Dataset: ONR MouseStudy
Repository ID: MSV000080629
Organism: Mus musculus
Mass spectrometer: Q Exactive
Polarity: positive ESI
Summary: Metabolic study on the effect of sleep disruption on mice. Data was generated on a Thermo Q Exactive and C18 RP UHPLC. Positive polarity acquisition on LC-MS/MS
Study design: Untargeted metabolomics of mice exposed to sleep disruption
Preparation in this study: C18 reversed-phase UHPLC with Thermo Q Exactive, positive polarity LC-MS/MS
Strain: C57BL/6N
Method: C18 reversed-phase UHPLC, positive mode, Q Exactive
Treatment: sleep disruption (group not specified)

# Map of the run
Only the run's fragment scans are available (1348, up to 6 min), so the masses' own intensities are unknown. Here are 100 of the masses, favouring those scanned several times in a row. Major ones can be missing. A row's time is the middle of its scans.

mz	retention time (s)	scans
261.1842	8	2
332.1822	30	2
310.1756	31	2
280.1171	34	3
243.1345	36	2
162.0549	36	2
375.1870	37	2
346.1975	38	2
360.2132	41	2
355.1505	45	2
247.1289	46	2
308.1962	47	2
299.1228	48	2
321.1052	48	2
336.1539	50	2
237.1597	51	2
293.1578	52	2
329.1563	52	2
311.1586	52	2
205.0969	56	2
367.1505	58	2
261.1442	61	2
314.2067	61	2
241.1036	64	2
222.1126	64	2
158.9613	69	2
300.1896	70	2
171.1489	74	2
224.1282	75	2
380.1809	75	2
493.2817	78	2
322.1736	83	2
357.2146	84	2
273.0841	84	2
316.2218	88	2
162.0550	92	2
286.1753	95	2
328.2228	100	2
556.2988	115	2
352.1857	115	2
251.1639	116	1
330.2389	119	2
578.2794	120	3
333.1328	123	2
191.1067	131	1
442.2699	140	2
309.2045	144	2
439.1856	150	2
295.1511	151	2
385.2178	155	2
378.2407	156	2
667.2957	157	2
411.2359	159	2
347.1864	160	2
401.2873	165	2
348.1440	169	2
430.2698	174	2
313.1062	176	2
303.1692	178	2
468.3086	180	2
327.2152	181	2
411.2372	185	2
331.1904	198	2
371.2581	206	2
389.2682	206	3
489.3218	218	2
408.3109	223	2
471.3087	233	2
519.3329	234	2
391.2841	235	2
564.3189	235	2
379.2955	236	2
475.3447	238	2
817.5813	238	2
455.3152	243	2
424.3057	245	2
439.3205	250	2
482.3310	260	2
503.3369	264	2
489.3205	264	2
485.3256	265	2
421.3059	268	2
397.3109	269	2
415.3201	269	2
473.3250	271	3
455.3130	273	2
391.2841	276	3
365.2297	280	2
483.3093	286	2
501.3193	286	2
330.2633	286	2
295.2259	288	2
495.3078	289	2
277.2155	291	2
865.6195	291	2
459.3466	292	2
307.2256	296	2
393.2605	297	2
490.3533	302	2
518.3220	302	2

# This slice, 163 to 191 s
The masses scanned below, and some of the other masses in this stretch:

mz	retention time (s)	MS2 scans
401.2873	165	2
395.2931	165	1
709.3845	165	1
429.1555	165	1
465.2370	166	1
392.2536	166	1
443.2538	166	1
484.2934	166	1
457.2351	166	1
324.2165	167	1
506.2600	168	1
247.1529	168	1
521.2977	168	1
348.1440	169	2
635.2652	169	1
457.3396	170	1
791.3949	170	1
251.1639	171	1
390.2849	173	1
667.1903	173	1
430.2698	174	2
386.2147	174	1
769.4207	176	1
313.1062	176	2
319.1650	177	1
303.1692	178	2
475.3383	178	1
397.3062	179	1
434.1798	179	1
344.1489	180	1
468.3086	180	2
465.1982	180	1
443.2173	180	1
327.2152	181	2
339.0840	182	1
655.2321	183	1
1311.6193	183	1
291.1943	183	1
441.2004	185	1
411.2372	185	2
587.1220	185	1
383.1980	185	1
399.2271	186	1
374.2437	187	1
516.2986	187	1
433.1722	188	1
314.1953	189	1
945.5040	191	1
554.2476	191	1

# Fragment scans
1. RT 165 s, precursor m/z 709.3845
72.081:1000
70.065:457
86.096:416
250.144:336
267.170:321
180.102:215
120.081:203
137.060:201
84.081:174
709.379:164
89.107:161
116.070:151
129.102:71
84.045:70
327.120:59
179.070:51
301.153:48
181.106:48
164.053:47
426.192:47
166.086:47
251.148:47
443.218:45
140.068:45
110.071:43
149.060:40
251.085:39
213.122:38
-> Small ions: 120.081 C8H10N+, 116.070 C5H10NO2+, 89.107 C4H13N2+, 86.096 C5H12N+, 84.081 C5H10N+, 84.045 C4H6NO+, 72.081 C4H10N+, 70.065 C4H8N+. Often a marker: 120.081 (phenylalanine immonium), 86.096 (leucine or isoleucine immonium), 84.081 (lysine or pipecolate immonium); isomers are possible.

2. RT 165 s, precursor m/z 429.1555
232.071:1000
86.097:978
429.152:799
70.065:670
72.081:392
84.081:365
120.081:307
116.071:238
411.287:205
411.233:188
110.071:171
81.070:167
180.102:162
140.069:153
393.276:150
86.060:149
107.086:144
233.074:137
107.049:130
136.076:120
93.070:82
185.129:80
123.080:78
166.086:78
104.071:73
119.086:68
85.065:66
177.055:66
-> Small ions: 136.076 C8H10NO+, 120.081 C8H10N+, 119.086 C9H11+, 116.071 C5H10NO2+, 107.086 C8H11+, 104.071 C4H10NO2+, 93.070 C7H9+, 86.097 C5H12N+, 86.060 C4H8NO+, 84.081 C5H10N+, 81.070 C6H9+, 72.081 C4H10N+, 70.065 C4H8N+. Often a marker: 120.081 (phenylalanine immonium), 86.097 (leucine or isoleucine immonium), 84.081 (lysine or pipecolate immonium); isomers are possible. Formula candidates: C24H21N4O4+, score 0.09.

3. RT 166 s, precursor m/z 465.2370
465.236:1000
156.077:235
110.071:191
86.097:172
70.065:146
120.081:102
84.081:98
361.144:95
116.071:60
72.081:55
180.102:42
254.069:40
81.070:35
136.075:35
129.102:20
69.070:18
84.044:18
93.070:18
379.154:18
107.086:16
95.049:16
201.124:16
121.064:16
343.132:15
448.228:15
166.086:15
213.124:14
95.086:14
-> Small ions: 120.081 C8H10N+, 116.071 C5H10NO2+, 107.086 C8H11+, 95.086 C7H11+, 95.049 C6H7O+, 93.070 C7H9+, 86.097 C5H12N+, 84.081 C5H10N+, 84.044 C4H6NO+, 81.070 C6H9+, 72.081 C4H10N+, 70.065 C4H8N+, 69.070 C5H9+. Often a marker: 120.081 (phenylalanine immonium), 86.097 (leucine or isoleucine immonium), 84.081 (lysine or pipecolate immonium); isomers are possible.

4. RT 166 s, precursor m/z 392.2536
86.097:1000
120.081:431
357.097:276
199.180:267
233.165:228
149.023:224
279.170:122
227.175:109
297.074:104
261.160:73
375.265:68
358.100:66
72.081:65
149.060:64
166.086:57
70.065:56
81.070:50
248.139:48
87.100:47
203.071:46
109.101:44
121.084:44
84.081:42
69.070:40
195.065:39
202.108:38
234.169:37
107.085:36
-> Ion C21H34N3O4+, likely [M+H]+ of C21H33N3O4; structure open. Confidence 0.94.
Candidates for C21H33N3O4 [M+H]+, with the chance of each: Ile-Phe-Ile, CCC(C)C(N)C(=O)NC(Cc1ccccc1)C(=O)NC(C(=O)O)C(C)CC 0.09 | Leu-Phe-Ile, CCC(C)C(NC(=O)C(Cc1ccccc1)NC(=O)C(N)CC(C)C)C(=O)O 0.07 | Leu-Phe-Leu, CC(C)CC(N)C(=O)NC(Cc1ccccc1)C(=O)NC(CC(C)C)C(=O)O 0.05 | Ile-Phe-Leu, CCC(C)C(N)C(=O)NC(Cc1ccccc1)C(=O)NC(CC(C)C)C(=O)O 0.03 | not listed 0.76
Peaks: m/z 69.070 C5H9+ | m/z 70.065 C4H8N+ | m/z 72.081 C4H10N+ | m/z 81.070 C6H9+ | m/z 84.081 C5H10N+ | m/z 86.097 C5H12N+ | m/z 109.101 C8H13+ | m/z 120.081 C8H10N+ | m/z 149.023 C8H5O3+ | m/z 149.060 C9H9O2+ | m/z 166.086 C9H12NO2+ | m/z 199.180 C11H23N2O+ | m/z 203.071 C12H11O3+ | m/z 227.175 C12H23N2O2+ | m/z 233.165 C14H21N2O+ | m/z 248.139 C13H18N3O2+ | m/z 261.160 C15H21N2O2+ | m/z 279.170 C15H23N2O3+

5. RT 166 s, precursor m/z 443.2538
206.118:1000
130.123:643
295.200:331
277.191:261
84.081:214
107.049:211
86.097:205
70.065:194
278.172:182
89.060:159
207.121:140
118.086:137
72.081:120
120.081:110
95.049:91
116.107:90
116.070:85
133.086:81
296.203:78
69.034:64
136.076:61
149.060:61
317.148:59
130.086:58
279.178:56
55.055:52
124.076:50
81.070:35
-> Ion C25H35N2O5+, likely [M+H]+ of C25H34N2O5; structure open. A better scan would help confirm this. Confidence 0.74.
Candidates for C25H34N2O5 [M+H]+, with the chance of each: O=C(CCc1ccc(O)cc1)NCCCN(CCCCO)C(=O)CCc1ccc(O)cc1 (in silico) 0.13 | not listed 0.87
Peaks: m/z 55.055 C4H7+ | m/z 69.034 C4H5O+ | m/z 70.065 C4H8N+ | m/z 72.081 C4H10N+ | m/z 84.081 C5H10N+ | m/z 86.097 C5H12N+ | m/z 95.049 C6H7O+ | m/z 107.049 C7H7O+ | m/z 116.070 C5H10NO2+ | m/z 116.107 C6H14NO+ | m/z 118.086 C5H12NO2+ | m/z 120.081 C8H10N+ | m/z 124.076 C7H10NO+ | m/z 130.086 C6H12NO2+ | m/z 130.123 C7H16NO+ | m/z 136.076 C8H10NO+ | m/z 149.060 C9H9O2+ | m/z 206.118 C12H16NO2+ | m/z 277.191 C16H25N2O2+ | m/z 295.200 C16H27N2O3+ | m/z 317.148 C17H21N2O4+

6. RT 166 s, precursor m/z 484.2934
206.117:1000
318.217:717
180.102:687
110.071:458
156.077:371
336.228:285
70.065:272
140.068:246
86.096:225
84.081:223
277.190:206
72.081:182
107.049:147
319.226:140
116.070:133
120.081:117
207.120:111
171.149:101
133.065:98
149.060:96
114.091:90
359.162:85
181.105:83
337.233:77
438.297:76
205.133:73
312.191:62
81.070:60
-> Small ions: 120.081 C8H10N+, 116.070 C5H10NO2+, 86.096 C5H12N+, 84.081 C5H10N+, 81.070 C6H9+, 72.081 C4H10N+, 70.065 C4H8N+. Often a marker: 86.096 (leucine or isoleucine immonium), 84.081 (lysine or pipecolate immonium), 70.065 (proline immonium); isomers are possible.

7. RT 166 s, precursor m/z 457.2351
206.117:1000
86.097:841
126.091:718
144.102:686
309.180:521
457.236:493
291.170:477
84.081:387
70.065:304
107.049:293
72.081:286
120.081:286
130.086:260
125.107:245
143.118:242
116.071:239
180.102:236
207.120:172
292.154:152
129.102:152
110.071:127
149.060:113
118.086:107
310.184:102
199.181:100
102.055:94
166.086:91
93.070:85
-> Tentative composition C25H33N2O6+. Confidence 0.50.
Candidates for C25H32N2O6 [M+H]+, with the chance of each: O=C(O)CCCN(CCCNC(=O)CCc1ccc(O)cc1)C(=O)CCc1ccc(O)cc1 (in silico) 0.12 | not listed 0.88
Peaks: m/z 70.065 C4H8N+ | m/z 72.081 C4H10N+ | m/z 84.081 C5H10N+ | m/z 86.097 C5H12N+ | m/z 93.070 C7H9+ | m/z 102.055 C4H8NO2+ | m/z 107.049 C7H7O+ | m/z 116.071 C5H10NO2+ | m/z 118.086 C5H12NO2+ | m/z 120.081 C8H10N+ | m/z 125.107 C7H13N2+ | m/z 126.091 C7H12NO+ | m/z 129.102 C6H13N2O+ | m/z 130.086 C6H12NO2+ | m/z 143.118 C7H15N2O+ | m/z 144.102 C7H14NO2+ | m/z 149.060 C9H9O2+ | m/z 166.086 C9H12NO2+ | m/z 180.102 C10H14NO2+ | m/z 199.181 C11H23N2O+ | m/z 206.117 C12H16NO2+ | m/z 291.170 C16H23N2O3+ | m/z 292.154 C16H22NO4+ | m/z 309.180 C16H25N2O4+ | m/z 457.236 C25H33N2O6+ (precursor)

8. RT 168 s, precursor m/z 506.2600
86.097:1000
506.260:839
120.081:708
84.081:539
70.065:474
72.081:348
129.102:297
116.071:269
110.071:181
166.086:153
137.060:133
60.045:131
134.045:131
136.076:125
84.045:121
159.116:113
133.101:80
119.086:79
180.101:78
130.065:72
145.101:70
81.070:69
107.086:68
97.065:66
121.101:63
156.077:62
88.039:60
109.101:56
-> Tentative composition C27H37N3NaO5+. This ion alone may not settle the call. Confidence 0.50.
Peaks: m/z 60.045 C2H6NO+ | m/z 70.065 C4H8N+ | m/z 72.081 C4H10N+ | m/z 81.070 C6H9+ | m/z 84.045 C4H6NO+ | m/z 84.081 C5H10N+ | m/z 86.097 C5H12N+ | m/z 88.039 C3H6NO2+ | m/z 97.065 C6H9O+ | m/z 107.086 C8H11+ | m/z 109.101 C8H13+ | m/z 110.071 C5H8N3+ | m/z 116.071 C5H10NO2+ | m/z 119.086 C9H11+ | m/z 120.081 C8H10N+ | m/z 129.102 C6H13N2O+ | m/z 130.065 C9H8N+ | m/z 134.045 C4H8NO4+ | m/z 136.076 C8H10NO+ | m/z 137.060 C8H9O2+ | m/z 145.101 C11H13+ | m/z 156.077 C6H10N3O2+ | m/z 159.116 C12H15+ | m/z 166.086 C9H12NO2+ | m/z 180.101 C10H14NO2+ | m/z 506.260 C27H37N3NaO5+ (precursor)

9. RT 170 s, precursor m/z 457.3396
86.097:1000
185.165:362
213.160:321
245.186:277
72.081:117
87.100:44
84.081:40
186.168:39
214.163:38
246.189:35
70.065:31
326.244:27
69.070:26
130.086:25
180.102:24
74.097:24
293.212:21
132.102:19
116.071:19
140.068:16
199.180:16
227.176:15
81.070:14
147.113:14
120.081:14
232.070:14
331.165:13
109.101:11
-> Ion formula C23H45N4O5+; adduct and structure open. Confidence 1.00.
Peaks: m/z 72.081 C4H10N+ | m/z 84.081 C5H10N+ | m/z 86.097 C5H12N+ | m/z 185.165 C10H21N2O+ | m/z 213.160 C11H21N2O2+ | m/z 245.186 C12H25N2O3+

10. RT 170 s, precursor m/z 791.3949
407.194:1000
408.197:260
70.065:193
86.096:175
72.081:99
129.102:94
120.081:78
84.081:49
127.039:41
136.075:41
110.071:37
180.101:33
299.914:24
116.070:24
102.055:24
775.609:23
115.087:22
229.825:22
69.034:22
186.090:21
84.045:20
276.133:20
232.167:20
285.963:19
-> Small ions: 120.081 C8H10N+, 86.096 C5H12N+, 72.081 C4H10N+, 70.065 C4H8N+. Often a marker: 86.096 (leucine or isoleucine immonium), 70.065 (proline immonium); isomers are possible.

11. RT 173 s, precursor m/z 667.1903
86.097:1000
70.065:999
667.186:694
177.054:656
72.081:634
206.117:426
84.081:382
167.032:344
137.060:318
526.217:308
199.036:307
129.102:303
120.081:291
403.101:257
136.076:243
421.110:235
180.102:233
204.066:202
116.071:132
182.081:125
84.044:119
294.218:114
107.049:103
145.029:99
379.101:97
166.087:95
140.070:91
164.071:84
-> Small ions: 136.076 C8H10NO+, 120.081 C8H10N+, 116.071 C5H10NO2+, 86.097 C5H12N+, 84.081 C5H10N+, 84.044 C4H6NO+, 72.081 C4H10N+, 70.065 C4H8N+. Often a marker: 136.076 (tyrosine immonium), 120.081 (phenylalanine immonium), 86.097 (leucine or isoleucine immonium); isomers are possible.

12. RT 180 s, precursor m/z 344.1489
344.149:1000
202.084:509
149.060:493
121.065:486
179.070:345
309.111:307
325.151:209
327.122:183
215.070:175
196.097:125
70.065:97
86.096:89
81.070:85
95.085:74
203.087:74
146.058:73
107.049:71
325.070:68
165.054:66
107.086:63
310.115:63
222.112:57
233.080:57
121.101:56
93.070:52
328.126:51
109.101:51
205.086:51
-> Ion formula C19H22NO5+; adduct and structure open. Confidence 0.99.
Peaks: m/z 81.070 C6H9+ | m/z 93.070 C7H9+ | m/z 95.085 C7H11+ | m/z 107.049 C7H7O+ | m/z 107.086 C8H11+ | m/z 109.101 C8H13+ | m/z 121.065 C8H9O+ | m/z 149.060 C9H9O2+ | m/z 165.054 C9H9O3+ | m/z 179.070 C10H11O3+ | m/z 196.097 C10H14NO3+ | m/z 205.086 C12H13O3+ | m/z 215.070 C13H11O3+ | m/z 222.112 C12H16NO3+ | m/z 233.080 C13H13O4+ | m/z 309.111 C19H17O4+ | m/z 327.122 C19H19O5+ | m/z 344.149 C19H22NO5+ (precursor)

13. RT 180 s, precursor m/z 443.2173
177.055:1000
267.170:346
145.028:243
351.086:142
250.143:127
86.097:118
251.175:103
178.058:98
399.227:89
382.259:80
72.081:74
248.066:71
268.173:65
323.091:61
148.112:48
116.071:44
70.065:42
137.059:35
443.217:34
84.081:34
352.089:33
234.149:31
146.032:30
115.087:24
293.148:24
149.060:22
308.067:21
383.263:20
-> Ion formula C24H31N2O6+; adduct and structure open. Confidence 0.98. Class: Cinnamic acids and derivatives.
Peaks: m/z 70.065 C4H8N+ | m/z 72.081 C4H10N+ | m/z 86.097 C5H12N+ | m/z 116.071 C5H10NO2+ | m/z 145.028 C9H5O2+ | m/z 148.112 C10H14N+ | m/z 177.055 C10H9O3+ | m/z 250.143 C14H20NO3+ | m/z 251.175 C14H23N2O2+ | m/z 267.170 C14H23N2O3+ | m/z 399.227 C23H31N2O4+ | m/z 443.217 C24H31N2O6+ (precursor)

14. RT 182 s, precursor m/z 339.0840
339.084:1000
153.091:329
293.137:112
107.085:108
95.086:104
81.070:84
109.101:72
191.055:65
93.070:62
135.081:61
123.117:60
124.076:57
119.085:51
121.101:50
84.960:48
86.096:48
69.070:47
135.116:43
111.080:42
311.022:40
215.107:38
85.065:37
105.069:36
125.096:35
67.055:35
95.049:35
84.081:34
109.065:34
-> Small ions: 135.116 C10H15+, 135.081 C9H11O+, 124.076 C7H10NO+, 123.117 C9H15+, 119.085 C9H11+, 109.101 C8H13+, 107.085 C8H11+, 105.069 C8H9+, 95.086 C7H11+, 93.070 C7H9+, 86.096 C5H12N+, 84.081 C5H10N+, 81.070 C6H9+, 69.070 C5H9+, 67.055 C5H7+.

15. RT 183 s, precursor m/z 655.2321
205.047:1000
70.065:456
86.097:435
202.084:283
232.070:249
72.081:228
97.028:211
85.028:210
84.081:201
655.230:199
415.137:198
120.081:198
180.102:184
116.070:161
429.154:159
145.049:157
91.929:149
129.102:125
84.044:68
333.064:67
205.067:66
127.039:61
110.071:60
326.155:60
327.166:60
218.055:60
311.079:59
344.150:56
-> Small ions: 120.081 C8H10N+, 116.070 C5H10NO2+, 86.097 C5H12N+, 85.028 C4H5O2+, 84.081 C5H10N+, 84.044 C4H6NO+, 72.081 C4H10N+, 70.065 C4H8N+. Often a marker: 120.081 (phenylalanine immonium), 86.097 (leucine or isoleucine immonium), 84.081 (lysine or pipecolate immonium); isomers are possible.

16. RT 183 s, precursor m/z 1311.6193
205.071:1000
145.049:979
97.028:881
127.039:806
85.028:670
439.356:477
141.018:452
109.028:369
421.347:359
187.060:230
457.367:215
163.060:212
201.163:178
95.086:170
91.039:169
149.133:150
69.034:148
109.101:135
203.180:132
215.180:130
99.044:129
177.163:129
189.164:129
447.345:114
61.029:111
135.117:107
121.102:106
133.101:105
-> Ion formula C61H99O30+; adduct and structure open. Confidence 0.92.
Peaks: m/z 61.029 C2H5O2+ | m/z 69.034 C4H5O+ | m/z 85.028 C4H5O2+ | m/z 91.039 C3H7O3+ | m/z 95.086 C7H11+ | m/z 97.028 C5H5O2+ | m/z 99.044 C5H7O2+ | m/z 109.028 C6H5O2+ | m/z 109.101 C8H13+ | m/z 127.039 C6H7O3+ | m/z 135.117 C10H15+ | m/z 141.018 C6H5O4+ | m/z 145.049 C6H9O4+ | m/z 149.133 C11H17+ | m/z 163.060 C6H11O5+ | m/z 177.163 C13H21+ | m/z 187.060 C8H11O5+ | m/z 189.164 C14H21+ | m/z 201.163 C15H21+ | m/z 203.180 C15H23+ | m/z 205.071 C8H13O6+ | m/z 215.180 C16H23+ | m/z 421.347 C30H45O+ | m/z 439.356 C30H47O2+ | m/z 447.345 C28H47O4+ | m/z 457.367 C30H49O3+

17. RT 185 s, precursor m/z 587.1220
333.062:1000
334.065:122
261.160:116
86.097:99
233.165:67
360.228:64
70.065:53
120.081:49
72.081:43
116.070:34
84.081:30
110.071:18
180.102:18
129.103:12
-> Small ions: 86.097 C5H12N+, 70.065 C4H8N+. Formula candidates: C18H28N4O16P+, score 0.26.

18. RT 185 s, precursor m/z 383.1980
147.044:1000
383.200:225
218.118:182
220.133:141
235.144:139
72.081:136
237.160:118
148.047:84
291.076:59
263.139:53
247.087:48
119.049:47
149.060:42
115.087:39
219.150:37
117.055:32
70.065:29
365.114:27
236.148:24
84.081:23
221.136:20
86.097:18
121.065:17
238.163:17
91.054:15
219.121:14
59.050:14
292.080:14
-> Ion C22H27N2O4+, likely [M+H]+ of C22H26N2O4; structure open. Confidence 0.93. Class: Cinnamic acids and derivatives.
Candidates for C22H26N2O4 [M+H]+, with the chance of each: O=C(C=Cc1ccc(O)cc1)NCCCCNC(=O)CCc1ccc(O)cc1 (in silico) 0.14 | not listed 0.86
Peaks: m/z 72.081 C4H10N+ | m/z 119.049 C8H7O+ | m/z 147.044 C9H7O2+ | m/z 149.060 C9H9O2+ | m/z 218.118 C13H16NO2+ | m/z 220.133 C13H18NO2+ | m/z 235.144 C13H19N2O2+ | m/z 237.160 C13H21N2O2+ | m/z 263.139 C14H19N2O3+ | m/z 383.200 C22H27N2O4+ (precursor)

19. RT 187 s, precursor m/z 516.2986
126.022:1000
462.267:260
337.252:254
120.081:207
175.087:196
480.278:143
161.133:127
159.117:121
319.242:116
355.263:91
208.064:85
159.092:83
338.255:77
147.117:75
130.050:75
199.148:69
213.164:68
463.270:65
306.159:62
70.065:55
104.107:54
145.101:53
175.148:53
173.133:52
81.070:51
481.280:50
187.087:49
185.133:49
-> Level 3: C26H45NO7S | [M+H]+ | taurohyocholic acid or isomer | CC(CCC(=O)NCCS(=O)(=O)O)C1CCC2C3C(O)C(O)C4CC(O)CCC4(C)C3CCC12C Ambiguous: Taurocholic acid (CC(CCC(=O)NCCS(=O)(=O)O)C1CCC2C3C(O)CC4CC(O)CCC4(C)C3CC(O)C12C) fits too.
Peaks: m/z 126.022 C2H8NO3S+ | m/z 145.101 C11H13+ | m/z 147.117 C11H15+ | m/z 159.117 C12H15+ | m/z 161.133 C12H17+ | m/z 173.133 C13H17+ | m/z 175.148 C13H19+ | m/z 185.133 C14H17+ | m/z 199.148 C15H19+ | m/z 208.064 C7H14NO4S+ | m/z 213.164 C16H21+ | m/z 319.242 C24H31+ | m/z 337.252 C24H33O+ | m/z 355.263 C24H35O2+ | m/z 462.267 C26H40NO4S+ | m/z 480.278 C26H42NO5S+

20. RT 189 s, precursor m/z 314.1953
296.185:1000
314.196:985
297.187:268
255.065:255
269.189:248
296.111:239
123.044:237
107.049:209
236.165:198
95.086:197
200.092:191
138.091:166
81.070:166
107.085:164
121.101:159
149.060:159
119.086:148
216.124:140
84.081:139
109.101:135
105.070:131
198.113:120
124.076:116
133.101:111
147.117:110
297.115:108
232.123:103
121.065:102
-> Tentative composition C16H28NO5+. Confidence 0.80.
Peaks: m/z 81.070 C6H9+ | m/z 84.081 C5H10N+ | m/z 95.086 C7H11+ | m/z 105.070 C8H9+ | m/z 107.049 C7H7O+ | m/z 107.085 C8H11+ | m/z 109.101 C8H13+ | m/z 119.086 C9H11+ | m/z 121.065 C8H9O+ | m/z 123.044 C7H7O2+ | m/z 124.076 C7H10NO+ | m/z 138.091 C8H12NO+ | m/z 147.117 C11H15+ | m/z 149.060 C9H9O2+ | m/z 198.113 C10H16NO3+ | m/z 200.092 C9H14NO4+ | m/z 216.124 C10H18NO4+ | m/z 236.165 C14H22NO2+ | m/z 296.185 C16H26NO4+ | m/z 314.196 C16H28NO5+ (precursor)

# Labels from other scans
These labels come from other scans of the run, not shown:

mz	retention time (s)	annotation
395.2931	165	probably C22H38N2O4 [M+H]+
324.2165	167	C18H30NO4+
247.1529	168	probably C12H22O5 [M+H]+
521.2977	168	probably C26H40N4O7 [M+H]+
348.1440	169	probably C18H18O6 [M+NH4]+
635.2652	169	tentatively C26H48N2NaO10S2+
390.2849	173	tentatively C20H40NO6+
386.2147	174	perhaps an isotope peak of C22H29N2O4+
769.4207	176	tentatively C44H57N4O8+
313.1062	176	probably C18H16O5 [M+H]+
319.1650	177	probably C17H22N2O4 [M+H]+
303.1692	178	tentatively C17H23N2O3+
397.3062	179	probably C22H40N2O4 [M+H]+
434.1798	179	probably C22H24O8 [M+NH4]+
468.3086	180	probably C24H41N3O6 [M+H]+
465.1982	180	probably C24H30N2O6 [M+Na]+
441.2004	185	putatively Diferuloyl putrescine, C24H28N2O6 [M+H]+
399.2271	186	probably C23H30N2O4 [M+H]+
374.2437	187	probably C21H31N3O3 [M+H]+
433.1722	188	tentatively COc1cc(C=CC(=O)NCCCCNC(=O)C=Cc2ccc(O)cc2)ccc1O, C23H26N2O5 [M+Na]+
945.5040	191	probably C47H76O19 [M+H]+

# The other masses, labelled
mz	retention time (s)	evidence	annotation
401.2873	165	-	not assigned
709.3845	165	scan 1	not assigned
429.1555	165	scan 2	not assigned
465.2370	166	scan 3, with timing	probably [M+Na]+ of the molecule that gives 443.2538 (C25H34N2O5)
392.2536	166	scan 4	probably C21H33N3O4 [M+H]+
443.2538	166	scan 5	probably C25H34N2O5 [M+H]+
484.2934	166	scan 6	not assigned
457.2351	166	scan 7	tentatively C25H33N2O6+
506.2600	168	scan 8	tentatively C27H37N3NaO5+
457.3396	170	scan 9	C23H45N4O5+
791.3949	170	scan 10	not assigned
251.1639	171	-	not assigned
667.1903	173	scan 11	not assigned
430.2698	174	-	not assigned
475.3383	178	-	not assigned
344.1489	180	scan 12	C19H22NO5+
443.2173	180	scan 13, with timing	probably [M+H]+ of the molecule that gives 465.1982 (C24H30N2O6)
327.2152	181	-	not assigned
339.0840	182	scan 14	not assigned
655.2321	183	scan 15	not assigned
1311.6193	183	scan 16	C61H99O30+
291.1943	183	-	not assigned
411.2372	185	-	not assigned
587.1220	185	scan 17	not assigned
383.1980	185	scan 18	probably C22H26N2O4 [M+H]+
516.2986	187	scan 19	tentatively taurohyocholic acid or an isomer, C26H45NO7S [M+H]+
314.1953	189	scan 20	tentatively C16H28NO5+
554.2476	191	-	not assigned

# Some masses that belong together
- At 166 s, 2 masses probably come from one molecule, C25H34N2O5: 443.2538 [M+H]+ and 465.2370 [M+Na]+.
- At 180 s, 2 masses probably come from one molecule, C24H30N2O6: 465.1982 [M+Na]+ and 443.2173 [M+H]+.